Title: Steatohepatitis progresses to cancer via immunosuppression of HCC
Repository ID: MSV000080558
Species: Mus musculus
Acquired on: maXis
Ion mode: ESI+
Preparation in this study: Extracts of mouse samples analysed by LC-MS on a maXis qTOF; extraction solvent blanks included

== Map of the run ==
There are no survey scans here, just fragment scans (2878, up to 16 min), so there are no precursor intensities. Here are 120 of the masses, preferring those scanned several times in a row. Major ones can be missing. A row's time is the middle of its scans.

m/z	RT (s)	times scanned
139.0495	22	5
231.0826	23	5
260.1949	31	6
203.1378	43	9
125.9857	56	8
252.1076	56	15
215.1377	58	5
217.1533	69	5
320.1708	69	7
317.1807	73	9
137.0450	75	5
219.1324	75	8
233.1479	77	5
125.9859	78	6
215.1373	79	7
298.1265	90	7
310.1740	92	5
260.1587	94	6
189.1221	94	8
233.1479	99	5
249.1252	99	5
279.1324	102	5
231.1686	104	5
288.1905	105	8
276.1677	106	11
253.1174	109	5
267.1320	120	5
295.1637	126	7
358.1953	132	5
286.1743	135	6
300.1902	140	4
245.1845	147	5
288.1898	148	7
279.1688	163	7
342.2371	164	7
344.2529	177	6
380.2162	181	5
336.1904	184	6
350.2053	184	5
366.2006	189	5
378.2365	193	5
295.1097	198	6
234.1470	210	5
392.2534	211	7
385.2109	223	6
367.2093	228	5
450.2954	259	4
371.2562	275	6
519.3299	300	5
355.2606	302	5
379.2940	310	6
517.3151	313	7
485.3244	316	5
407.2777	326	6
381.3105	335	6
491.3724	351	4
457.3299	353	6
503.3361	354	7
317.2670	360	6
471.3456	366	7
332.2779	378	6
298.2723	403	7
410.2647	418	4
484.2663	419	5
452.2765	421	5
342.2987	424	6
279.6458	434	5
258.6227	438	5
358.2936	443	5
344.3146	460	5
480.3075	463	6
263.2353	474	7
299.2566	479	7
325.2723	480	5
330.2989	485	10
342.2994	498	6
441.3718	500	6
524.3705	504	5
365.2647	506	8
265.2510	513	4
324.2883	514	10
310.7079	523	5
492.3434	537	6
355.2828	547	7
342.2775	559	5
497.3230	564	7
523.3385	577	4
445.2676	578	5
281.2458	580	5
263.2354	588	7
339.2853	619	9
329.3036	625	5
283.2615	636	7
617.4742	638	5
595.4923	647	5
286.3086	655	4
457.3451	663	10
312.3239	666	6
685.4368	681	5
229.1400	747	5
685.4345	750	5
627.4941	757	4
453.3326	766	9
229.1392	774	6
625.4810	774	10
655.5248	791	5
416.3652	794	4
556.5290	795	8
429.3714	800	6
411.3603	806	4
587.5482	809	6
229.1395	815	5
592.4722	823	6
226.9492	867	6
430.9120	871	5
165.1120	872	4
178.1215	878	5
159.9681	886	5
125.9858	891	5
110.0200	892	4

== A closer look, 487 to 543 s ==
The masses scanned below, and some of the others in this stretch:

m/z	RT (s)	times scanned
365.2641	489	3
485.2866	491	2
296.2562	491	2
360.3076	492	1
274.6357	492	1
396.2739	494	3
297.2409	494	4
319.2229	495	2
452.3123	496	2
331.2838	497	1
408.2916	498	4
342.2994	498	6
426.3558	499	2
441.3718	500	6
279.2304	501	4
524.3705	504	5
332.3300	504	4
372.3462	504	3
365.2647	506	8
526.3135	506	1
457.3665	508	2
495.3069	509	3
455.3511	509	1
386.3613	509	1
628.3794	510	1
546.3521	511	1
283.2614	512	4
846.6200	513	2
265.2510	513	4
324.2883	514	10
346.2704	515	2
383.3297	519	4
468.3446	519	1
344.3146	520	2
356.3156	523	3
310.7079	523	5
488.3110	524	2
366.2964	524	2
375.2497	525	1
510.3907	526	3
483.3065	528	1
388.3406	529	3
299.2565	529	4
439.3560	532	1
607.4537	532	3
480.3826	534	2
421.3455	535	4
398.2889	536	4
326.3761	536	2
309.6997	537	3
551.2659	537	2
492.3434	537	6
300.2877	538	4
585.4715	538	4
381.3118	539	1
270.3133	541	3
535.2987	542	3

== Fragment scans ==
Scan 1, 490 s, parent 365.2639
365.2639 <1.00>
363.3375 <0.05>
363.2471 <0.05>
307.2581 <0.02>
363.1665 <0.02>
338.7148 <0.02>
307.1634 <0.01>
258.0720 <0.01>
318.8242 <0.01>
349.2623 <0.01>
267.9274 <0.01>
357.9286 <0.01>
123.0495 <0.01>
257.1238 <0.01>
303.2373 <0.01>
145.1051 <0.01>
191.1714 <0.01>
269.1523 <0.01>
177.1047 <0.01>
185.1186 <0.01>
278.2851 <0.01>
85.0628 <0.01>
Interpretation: Tentative composition C20H38NaO4+. This ion alone may not settle the call.

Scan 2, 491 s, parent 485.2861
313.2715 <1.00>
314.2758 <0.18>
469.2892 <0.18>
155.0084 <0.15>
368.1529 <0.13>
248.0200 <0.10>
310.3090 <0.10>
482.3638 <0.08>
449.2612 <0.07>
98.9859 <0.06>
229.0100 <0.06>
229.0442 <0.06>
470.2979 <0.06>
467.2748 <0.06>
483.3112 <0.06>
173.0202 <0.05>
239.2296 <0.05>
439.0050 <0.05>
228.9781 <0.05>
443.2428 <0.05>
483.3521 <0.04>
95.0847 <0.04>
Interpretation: Probably LPG 16:0, C22H45O9P, as [M+H]+.
Annotated peaks:
- 467.2748 C22H44O8P+ (H2O lost)
- 449.2612 C22H42O7P+ (2 H2O lost)
- 313.2715 C19H37O3+ (C3H9O6P lost)
- 229.0442 C6H14O7P+
- 173.0202 C3H10O6P+
- 155.0084 C3H8O5P+
- 95.0847 C7H11+

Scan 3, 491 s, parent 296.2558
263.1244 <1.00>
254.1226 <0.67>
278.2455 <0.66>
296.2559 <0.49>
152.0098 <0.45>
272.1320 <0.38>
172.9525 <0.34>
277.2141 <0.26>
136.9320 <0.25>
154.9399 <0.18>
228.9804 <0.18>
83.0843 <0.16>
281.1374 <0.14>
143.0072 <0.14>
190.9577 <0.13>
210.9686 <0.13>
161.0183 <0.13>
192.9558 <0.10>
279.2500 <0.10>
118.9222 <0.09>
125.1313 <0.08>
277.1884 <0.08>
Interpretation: The ion is C18H34NO2+. This scan alone may not settle the call. Some main peaks are unassigned, so the spectrum may be mixed.

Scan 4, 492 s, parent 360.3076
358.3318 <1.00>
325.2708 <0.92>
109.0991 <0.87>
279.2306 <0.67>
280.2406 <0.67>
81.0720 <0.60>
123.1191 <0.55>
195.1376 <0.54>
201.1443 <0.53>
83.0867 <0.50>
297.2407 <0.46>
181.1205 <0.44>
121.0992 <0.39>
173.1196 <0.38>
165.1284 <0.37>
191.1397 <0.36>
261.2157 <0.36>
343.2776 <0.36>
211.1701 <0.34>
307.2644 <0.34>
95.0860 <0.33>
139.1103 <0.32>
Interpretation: Tentative composition C20H42NO4+. This scan alone may not settle the call.

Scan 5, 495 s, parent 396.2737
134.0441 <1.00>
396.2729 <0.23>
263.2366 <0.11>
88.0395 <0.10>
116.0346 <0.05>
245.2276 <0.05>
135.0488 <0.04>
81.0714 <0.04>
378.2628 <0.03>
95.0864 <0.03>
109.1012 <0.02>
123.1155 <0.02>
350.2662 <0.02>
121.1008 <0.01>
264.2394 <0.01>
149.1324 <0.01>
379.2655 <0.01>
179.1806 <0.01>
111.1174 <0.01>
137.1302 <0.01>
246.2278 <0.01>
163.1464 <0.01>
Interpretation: Tentatively the lipid FA 18:2 amide of aspartic acid (C22H37NO5, [M+H]+).
Annotated peaks:
- 396.2729 C22H38NO5+ precursor
- 263.2366 C18H31O+ (C4H7NO4 lost)
- 134.0441 C4H8NO4+
- 116.0346 C4H6NO3+
- 88.0395 C3H6NO2+

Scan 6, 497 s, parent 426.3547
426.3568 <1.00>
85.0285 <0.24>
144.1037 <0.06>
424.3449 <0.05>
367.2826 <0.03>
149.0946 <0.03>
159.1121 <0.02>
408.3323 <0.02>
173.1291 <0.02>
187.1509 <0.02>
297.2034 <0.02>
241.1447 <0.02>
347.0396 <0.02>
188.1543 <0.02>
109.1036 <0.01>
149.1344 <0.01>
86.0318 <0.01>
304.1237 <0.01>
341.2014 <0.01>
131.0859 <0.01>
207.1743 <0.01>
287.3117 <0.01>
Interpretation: The ion is C25H48NO4+. Class: Fatty Acyls.
Annotated peaks:
- 426.3568 C25H48NO4+ precursor
- 367.2826 C22H39O4+ (C3H9N lost)
- 297.2034 C17H29O4+ (C8H19N lost)
- 207.1743 C14H23O+
- 149.0946 C10H13O+
- 131.0859 C10H11+
- 85.0285 C4H5O2+

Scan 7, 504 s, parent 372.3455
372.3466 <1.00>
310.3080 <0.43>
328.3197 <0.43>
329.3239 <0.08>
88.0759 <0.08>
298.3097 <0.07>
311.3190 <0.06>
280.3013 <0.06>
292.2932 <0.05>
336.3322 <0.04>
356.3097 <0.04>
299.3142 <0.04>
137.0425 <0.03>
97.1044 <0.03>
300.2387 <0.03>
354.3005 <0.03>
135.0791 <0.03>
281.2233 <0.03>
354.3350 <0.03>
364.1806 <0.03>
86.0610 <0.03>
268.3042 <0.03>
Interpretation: The ion is C22H46NO3+.
Annotated peaks:
- 372.3466 C22H46NO3+ precursor
- 354.3350 C22H44NO2+ (H2O lost)
- 328.3197 C20H42NO2+ (C2H4O lost)
- 310.3080 C20H40NO+ (C2H6O2 lost)
- 298.3097 C19H40NO+ (C3H6O2 lost)
- 135.0791 C9H11O+
- 88.0759 C4H10NO+

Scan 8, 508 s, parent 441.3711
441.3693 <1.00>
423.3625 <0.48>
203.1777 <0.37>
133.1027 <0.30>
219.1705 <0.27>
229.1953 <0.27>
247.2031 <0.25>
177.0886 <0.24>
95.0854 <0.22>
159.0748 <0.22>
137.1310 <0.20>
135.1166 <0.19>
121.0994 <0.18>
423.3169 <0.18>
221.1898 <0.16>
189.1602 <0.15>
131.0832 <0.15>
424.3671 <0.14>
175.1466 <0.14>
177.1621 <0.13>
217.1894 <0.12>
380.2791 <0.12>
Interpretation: The ion is C30H49O2+.
Annotated peaks:
- 441.3693 C30H49O2+ precursor
- 423.3625 C30H47O+ (H2O lost)
- 247.2031 C17H27O+ (C13H22O lost)
- 229.1953 C17H25+
- 221.1898 C15H25O+
- 203.1777 C15H23+
- 177.1621 C13H21+
- 177.0886 C11H13O2+
- 175.1466 C13H19+
- 137.1310 C10H17+
- 135.1166 C10H15+
- 121.0994 C9H13+
- 95.0854 C7H11+

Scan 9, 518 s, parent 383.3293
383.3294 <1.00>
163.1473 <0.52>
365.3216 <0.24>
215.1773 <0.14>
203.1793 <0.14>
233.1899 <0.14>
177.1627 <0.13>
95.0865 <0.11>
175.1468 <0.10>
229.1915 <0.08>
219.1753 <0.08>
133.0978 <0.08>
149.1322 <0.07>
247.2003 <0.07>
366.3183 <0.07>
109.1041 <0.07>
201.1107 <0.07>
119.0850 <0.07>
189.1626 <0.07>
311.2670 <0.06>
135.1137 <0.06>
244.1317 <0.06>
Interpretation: The ion is C27H43O+.
Annotated peaks:
- 383.3294 C27H43O+ precursor
- 233.1899 C16H25O+ (C11H18 lost)
- 215.1773 C16H23+ (C11H20O lost)
- 203.1793 C15H23+ (C12H20O lost)
- 189.1626 C14H21+ (C13H22O lost)
- 177.1627 C13H21+
- 175.1468 C13H19+
- 163.1473 C12H19+
- 149.1322 C11H17+
- 119.0850 C9H11+

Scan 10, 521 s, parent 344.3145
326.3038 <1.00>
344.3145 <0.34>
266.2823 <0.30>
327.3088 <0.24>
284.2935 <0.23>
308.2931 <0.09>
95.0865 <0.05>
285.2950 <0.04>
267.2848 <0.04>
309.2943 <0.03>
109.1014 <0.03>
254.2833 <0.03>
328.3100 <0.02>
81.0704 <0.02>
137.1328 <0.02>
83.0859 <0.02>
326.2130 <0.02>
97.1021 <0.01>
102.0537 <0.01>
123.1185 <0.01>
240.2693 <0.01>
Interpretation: Probably Cer 20:0;O2, C20H41NO3, as [M+H]+.
Annotated peaks:
- 344.3145 C20H42NO3+ precursor
- 326.3038 C20H40NO2+ (H2O lost)
- 308.2931 C20H38NO+ (2 H2O lost)
- 284.2935 C18H38NO+ (C2H4O2 lost)
- 266.2823 C18H36N+ (C2H6O3 lost)

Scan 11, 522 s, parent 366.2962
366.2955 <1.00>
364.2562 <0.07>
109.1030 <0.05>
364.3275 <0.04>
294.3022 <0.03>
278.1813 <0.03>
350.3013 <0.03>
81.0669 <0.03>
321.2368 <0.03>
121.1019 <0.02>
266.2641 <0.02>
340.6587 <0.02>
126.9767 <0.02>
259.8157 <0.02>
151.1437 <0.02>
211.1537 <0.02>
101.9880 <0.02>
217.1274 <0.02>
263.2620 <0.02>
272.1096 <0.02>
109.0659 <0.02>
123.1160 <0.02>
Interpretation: Comes out with scan 10, and together they fit one molecule, C20H41NO3, as [M+H]+ there and [M+Na]+ here. That would make the ion C20H41NNaO3+.

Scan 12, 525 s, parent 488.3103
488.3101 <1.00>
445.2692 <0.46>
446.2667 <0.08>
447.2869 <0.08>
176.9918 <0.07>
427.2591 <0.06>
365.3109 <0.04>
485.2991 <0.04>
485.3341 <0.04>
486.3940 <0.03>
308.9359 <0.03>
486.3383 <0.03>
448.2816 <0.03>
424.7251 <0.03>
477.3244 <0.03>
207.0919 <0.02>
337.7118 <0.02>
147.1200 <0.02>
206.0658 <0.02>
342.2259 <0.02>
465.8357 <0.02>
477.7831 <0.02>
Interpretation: Probably LPE O-18:1, C23H48NO6P, as [M+Na]+.
Annotated peaks:
- 488.3101 C23H48NNaO6P+ precursor
- 447.2869 C23H44O6P+
- 445.2692 C21H43NaO6P+ (C2H5N lost)
- 427.2591 C21H41NaO5P+ (C2H7NO lost)
- 176.9918 C3H7NaO5P+

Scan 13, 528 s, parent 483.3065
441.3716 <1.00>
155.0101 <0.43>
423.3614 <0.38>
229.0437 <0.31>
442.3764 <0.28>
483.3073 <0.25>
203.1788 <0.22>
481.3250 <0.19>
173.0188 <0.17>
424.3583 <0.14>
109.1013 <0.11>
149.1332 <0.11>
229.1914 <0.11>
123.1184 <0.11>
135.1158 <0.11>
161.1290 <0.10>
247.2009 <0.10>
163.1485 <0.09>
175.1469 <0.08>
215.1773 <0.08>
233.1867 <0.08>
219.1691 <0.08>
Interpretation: Fragments with one fitting formula: 163.1485 C12H19+, 135.1158 C10H15+, 109.1013 C8H13+. No confident formula. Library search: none.

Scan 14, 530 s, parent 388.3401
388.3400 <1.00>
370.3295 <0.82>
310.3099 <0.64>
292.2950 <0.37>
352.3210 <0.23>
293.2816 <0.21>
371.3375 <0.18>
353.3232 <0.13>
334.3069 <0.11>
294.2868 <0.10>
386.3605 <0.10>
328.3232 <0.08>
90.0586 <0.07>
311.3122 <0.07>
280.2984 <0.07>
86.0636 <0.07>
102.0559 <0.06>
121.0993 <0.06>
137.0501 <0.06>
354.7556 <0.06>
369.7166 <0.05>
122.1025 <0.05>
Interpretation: Probably Cer 22:0;O3, C22H45NO4, as [M+H]+.
Annotated peaks:
- 388.3400 C22H46NO4+ precursor
- 370.3295 C22H44NO3+ (H2O lost)
- 352.3210 C22H42NO2+ (2 H2O lost)
- 334.3069 C22H40NO+ (3 H2O lost)
- 310.3099 C20H40NO+ (C2H6O3 lost)
- 293.2816 C20H37O+
- 280.2984 C19H38N+ (C3H8O4 lost)
- 121.0993 C9H13+

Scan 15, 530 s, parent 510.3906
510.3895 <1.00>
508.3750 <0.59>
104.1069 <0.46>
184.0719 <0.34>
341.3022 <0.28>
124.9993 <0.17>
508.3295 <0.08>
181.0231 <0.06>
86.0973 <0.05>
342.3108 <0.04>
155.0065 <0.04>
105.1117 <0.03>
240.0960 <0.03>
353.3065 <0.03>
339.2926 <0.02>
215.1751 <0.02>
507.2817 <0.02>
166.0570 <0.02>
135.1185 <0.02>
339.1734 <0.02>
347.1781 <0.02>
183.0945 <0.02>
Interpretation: The ion is C26H57NO6P+.
Annotated peaks:
- 510.3895 C26H57NO6P+ precursor
- 341.3022 C21H41O3+
- 184.0719 C5H15NO4P+
- 124.9993 C2H6O4P+
- 104.1069 C5H14NO+
- 86.0973 C5H12N+

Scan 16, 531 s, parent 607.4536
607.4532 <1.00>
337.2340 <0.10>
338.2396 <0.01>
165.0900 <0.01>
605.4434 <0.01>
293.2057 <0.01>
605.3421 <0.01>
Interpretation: Tentative composition C34H64NaO7+.
Annotated peaks:
- 607.4532 C34H64NaO7+ precursor
- 293.2057 C16H30NaO3+
- 165.0900 C10H13O2+

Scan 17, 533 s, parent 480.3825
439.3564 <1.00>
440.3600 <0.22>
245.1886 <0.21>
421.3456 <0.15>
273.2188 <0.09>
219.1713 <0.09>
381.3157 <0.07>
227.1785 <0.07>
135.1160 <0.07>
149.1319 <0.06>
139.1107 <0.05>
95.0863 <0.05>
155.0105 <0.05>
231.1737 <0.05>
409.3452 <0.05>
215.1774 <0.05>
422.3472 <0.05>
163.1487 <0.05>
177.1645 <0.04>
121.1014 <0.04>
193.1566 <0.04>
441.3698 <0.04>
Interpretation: Tentative composition C32H50NO2+. This ion alone may not settle the call.
Annotated peaks:
- 441.3698 C30H49O2+ (C2HN lost)
- 439.3564 C30H47O2+ (C2H3N lost)
- 421.3456 C30H45O+ (C2H5NO lost)
- 409.3452 C29H45O+ (C3H5NO lost)
- 381.3157 C27H41O+ (C5H9NO lost)
- 273.2188 C19H29O+
- 245.1886 C17H25O+
- 231.1737 C16H23O+
- 227.1785 C17H23+
- 219.1713 C15H23O+
- 215.1774 C16H23+
- 193.1566 C13H21O+
- 149.1319 C11H17+
- 139.1107 C9H15O+
- 135.1160 C10H15+
- 121.1014 C9H13+
- 95.0863 C7H11+

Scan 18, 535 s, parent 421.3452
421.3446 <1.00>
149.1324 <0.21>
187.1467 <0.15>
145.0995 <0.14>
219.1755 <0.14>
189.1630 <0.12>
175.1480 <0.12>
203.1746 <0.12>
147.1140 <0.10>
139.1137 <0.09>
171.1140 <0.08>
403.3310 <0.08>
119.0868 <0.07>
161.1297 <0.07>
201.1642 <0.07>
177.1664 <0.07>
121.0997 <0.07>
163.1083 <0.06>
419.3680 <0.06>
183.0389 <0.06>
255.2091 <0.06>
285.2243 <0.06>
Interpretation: The ion is C30H45O+.

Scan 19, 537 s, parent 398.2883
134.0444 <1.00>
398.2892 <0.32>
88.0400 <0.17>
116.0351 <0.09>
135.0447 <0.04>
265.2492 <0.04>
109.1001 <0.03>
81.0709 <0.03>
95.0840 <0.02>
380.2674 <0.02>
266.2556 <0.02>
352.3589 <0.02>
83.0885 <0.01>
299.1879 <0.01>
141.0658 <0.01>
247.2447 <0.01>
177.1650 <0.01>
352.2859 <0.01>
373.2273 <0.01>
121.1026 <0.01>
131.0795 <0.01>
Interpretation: Ion C22H40NO5+, likely [M+H]+ of C22H39NO5; structure open.
Annotated peaks:
- 398.2892 C22H40NO5+ precursor
- 265.2492 C18H33O+ (C4H7NO4 lost)
- 134.0444 C4H8NO4+
- 88.0400 C3H6NO2+

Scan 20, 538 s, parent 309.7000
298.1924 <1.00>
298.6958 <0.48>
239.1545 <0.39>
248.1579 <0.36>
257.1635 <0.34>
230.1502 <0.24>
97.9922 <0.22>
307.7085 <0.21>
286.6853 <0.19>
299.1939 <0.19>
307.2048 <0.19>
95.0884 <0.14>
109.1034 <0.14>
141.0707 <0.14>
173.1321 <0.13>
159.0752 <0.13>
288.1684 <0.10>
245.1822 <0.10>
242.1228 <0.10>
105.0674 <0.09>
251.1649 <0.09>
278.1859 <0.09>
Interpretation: No confident formula. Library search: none.

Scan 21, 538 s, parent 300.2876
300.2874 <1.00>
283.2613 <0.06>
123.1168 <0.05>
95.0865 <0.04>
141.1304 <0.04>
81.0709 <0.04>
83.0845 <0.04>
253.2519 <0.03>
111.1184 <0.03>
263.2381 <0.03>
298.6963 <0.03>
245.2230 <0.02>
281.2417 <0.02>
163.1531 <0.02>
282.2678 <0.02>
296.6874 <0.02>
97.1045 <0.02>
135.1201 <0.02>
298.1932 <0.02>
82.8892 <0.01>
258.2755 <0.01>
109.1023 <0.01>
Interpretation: The ion is C18H38NO2+.

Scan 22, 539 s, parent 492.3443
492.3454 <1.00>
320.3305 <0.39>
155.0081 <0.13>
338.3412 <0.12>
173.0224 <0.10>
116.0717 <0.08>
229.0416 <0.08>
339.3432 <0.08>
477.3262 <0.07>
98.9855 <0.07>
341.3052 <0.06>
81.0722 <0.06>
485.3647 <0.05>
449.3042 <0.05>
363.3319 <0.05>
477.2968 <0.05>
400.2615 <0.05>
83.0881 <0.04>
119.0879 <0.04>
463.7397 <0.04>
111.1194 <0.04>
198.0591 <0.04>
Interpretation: Tentative composition C25H51NO6P+. This scan alone may not settle the call.

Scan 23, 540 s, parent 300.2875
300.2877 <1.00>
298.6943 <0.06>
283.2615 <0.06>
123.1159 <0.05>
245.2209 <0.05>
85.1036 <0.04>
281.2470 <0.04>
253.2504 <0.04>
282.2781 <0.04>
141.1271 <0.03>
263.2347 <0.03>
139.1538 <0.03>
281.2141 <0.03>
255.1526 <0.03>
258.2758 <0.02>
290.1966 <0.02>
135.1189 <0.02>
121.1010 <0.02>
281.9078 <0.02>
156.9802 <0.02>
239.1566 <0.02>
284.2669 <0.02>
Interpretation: Tentative composition C18H38NO2+.

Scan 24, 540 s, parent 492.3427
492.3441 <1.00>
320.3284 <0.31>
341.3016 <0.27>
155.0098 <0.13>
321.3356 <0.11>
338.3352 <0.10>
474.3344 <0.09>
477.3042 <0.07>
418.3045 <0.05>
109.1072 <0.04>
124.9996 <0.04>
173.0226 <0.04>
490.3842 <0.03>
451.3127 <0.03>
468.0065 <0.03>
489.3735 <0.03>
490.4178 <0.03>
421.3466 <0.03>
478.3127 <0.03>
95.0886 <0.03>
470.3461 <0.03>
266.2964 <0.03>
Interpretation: Tentative composition C25H51NO6P+.
Annotated peaks:
- 492.3441 C25H51NO6P+ precursor
- 474.3344 C25H49NO5P+ (H2O lost)
- 451.3127 C23H48O6P+ (C2H3N lost)
- 418.3045 C22H45NO4P+ (C3H6O2 lost)
- 341.3016 C21H41O3+ (C4H10NO3P lost)
- 320.3284 C22H42N+ (C3H9O6P lost)
- 155.0098 C3H8O5P+
- 124.9996 C2H6O4P+

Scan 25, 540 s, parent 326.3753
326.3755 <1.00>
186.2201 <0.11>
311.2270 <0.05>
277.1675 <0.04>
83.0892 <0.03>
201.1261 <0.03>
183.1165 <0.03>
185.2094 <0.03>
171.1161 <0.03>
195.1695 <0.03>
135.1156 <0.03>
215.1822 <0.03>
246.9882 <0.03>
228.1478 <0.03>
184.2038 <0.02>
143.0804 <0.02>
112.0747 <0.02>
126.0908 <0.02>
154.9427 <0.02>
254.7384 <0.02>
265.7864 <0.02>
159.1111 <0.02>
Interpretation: Tentative composition C22H48N+. This scan alone may not settle the call.

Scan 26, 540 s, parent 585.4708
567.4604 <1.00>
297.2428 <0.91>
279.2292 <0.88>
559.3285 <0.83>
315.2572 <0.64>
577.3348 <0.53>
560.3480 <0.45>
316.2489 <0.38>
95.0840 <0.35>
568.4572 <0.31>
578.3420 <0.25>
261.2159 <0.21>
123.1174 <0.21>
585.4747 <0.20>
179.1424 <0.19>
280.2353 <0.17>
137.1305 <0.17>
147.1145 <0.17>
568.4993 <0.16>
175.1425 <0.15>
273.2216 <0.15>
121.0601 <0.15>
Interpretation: Tentative composition C34H65O7+. Some main peaks are unassigned, so the spectrum may be mixed.

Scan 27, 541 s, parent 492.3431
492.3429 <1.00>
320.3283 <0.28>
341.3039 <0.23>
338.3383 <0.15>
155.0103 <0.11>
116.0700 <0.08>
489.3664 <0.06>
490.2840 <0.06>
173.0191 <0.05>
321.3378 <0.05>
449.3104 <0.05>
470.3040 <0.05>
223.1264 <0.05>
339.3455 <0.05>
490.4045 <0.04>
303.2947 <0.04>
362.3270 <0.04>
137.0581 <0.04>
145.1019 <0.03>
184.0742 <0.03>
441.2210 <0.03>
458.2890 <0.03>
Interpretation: Tentative composition C25H51NO6P+. This scan alone may not settle the call.
Annotated peaks:
- 492.3429 C25H51NO6P+ precursor
- 341.3039 C21H41O3+ (C4H10NO3P lost)
- 338.3383 C22H44NO+ (C3H7O5P lost)
- 320.3283 C22H42N+ (C3H9O6P lost)
- 173.0191 C3H10O6P+
- 155.0103 C3H8O5P+
- 137.0581 C8H9O2+
- 116.0700 C5H10NO2+

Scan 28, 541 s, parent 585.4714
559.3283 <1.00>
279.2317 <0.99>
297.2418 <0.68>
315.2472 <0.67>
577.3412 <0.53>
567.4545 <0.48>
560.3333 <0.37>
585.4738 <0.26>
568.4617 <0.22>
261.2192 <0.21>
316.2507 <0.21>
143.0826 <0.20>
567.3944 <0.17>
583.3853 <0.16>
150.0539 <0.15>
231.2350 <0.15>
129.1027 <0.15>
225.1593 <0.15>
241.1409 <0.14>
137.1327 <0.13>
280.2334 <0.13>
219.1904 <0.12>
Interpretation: Fragments with one fitting formula: 137.1327 C10H17+, 129.1027 C6H13N2O+. No confident formula. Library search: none.

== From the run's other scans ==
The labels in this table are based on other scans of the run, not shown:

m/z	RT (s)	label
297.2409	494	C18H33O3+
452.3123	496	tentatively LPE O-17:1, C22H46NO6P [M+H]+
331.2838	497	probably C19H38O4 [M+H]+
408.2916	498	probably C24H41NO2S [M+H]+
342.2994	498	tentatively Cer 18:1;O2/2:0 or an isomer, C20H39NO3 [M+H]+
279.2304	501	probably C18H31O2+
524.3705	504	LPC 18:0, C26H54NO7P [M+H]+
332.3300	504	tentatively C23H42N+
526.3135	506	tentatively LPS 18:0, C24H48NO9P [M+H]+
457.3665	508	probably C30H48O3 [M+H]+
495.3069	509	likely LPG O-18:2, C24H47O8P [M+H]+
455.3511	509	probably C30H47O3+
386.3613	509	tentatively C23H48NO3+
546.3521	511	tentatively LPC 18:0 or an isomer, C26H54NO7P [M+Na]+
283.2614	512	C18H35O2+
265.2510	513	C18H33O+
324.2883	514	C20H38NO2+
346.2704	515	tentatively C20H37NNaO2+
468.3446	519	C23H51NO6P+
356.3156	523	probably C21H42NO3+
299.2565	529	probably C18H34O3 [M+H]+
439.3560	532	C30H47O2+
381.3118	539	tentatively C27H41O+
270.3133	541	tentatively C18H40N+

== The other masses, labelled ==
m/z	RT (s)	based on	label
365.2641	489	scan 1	tentatively C20H38NaO4+
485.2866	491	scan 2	likely LPG 16:0, C22H45O9P [M+H]+
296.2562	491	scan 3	probably C18H34NO2+ (the spectrum may be mixed)
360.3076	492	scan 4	tentatively C20H42NO4+
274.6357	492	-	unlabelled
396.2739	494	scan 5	tentatively FA 18:2 amide of aspartic acid, C22H37NO5 [M+H]+
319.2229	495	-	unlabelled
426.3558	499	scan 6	C25H48NO4+
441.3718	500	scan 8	C30H49O2+
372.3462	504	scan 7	C22H46NO3+
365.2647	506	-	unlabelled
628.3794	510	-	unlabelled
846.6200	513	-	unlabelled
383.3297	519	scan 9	C27H43O+
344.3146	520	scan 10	likely Cer 20:0;O2, C20H41NO3 [M+H]+
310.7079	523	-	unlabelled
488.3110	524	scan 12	likely LPE O-18:1, C23H48NO6P [M+Na]+
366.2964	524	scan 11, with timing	probably [M+Na]+ of the molecule that gives 344.3146 (likely Cer 20:0;O2)
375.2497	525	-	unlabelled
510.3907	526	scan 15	C26H57NO6P+
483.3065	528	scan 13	unlabelled
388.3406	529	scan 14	likely Cer 22:0;O3, C22H45NO4 [M+H]+
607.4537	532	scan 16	tentatively C34H64NaO7+
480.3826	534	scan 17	tentatively C32H50NO2+
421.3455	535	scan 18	probably C30H45O+
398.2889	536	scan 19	probably C22H39NO5 [M+H]+
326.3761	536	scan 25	tentatively C22H48N+
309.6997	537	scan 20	unlabelled
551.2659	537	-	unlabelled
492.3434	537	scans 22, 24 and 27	tentatively C25H51NO6P+
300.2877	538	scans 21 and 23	probably C18H38NO2+
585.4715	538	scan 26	tentatively C34H65O7+ (the spectrum may be mixed)
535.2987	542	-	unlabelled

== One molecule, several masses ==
- At 520 s, 2 masses probably come from one molecule, likely Cer 20:0;O2 (C20H41NO3): 344.3146 [M+H]+ and 366.2964 [M+Na]+.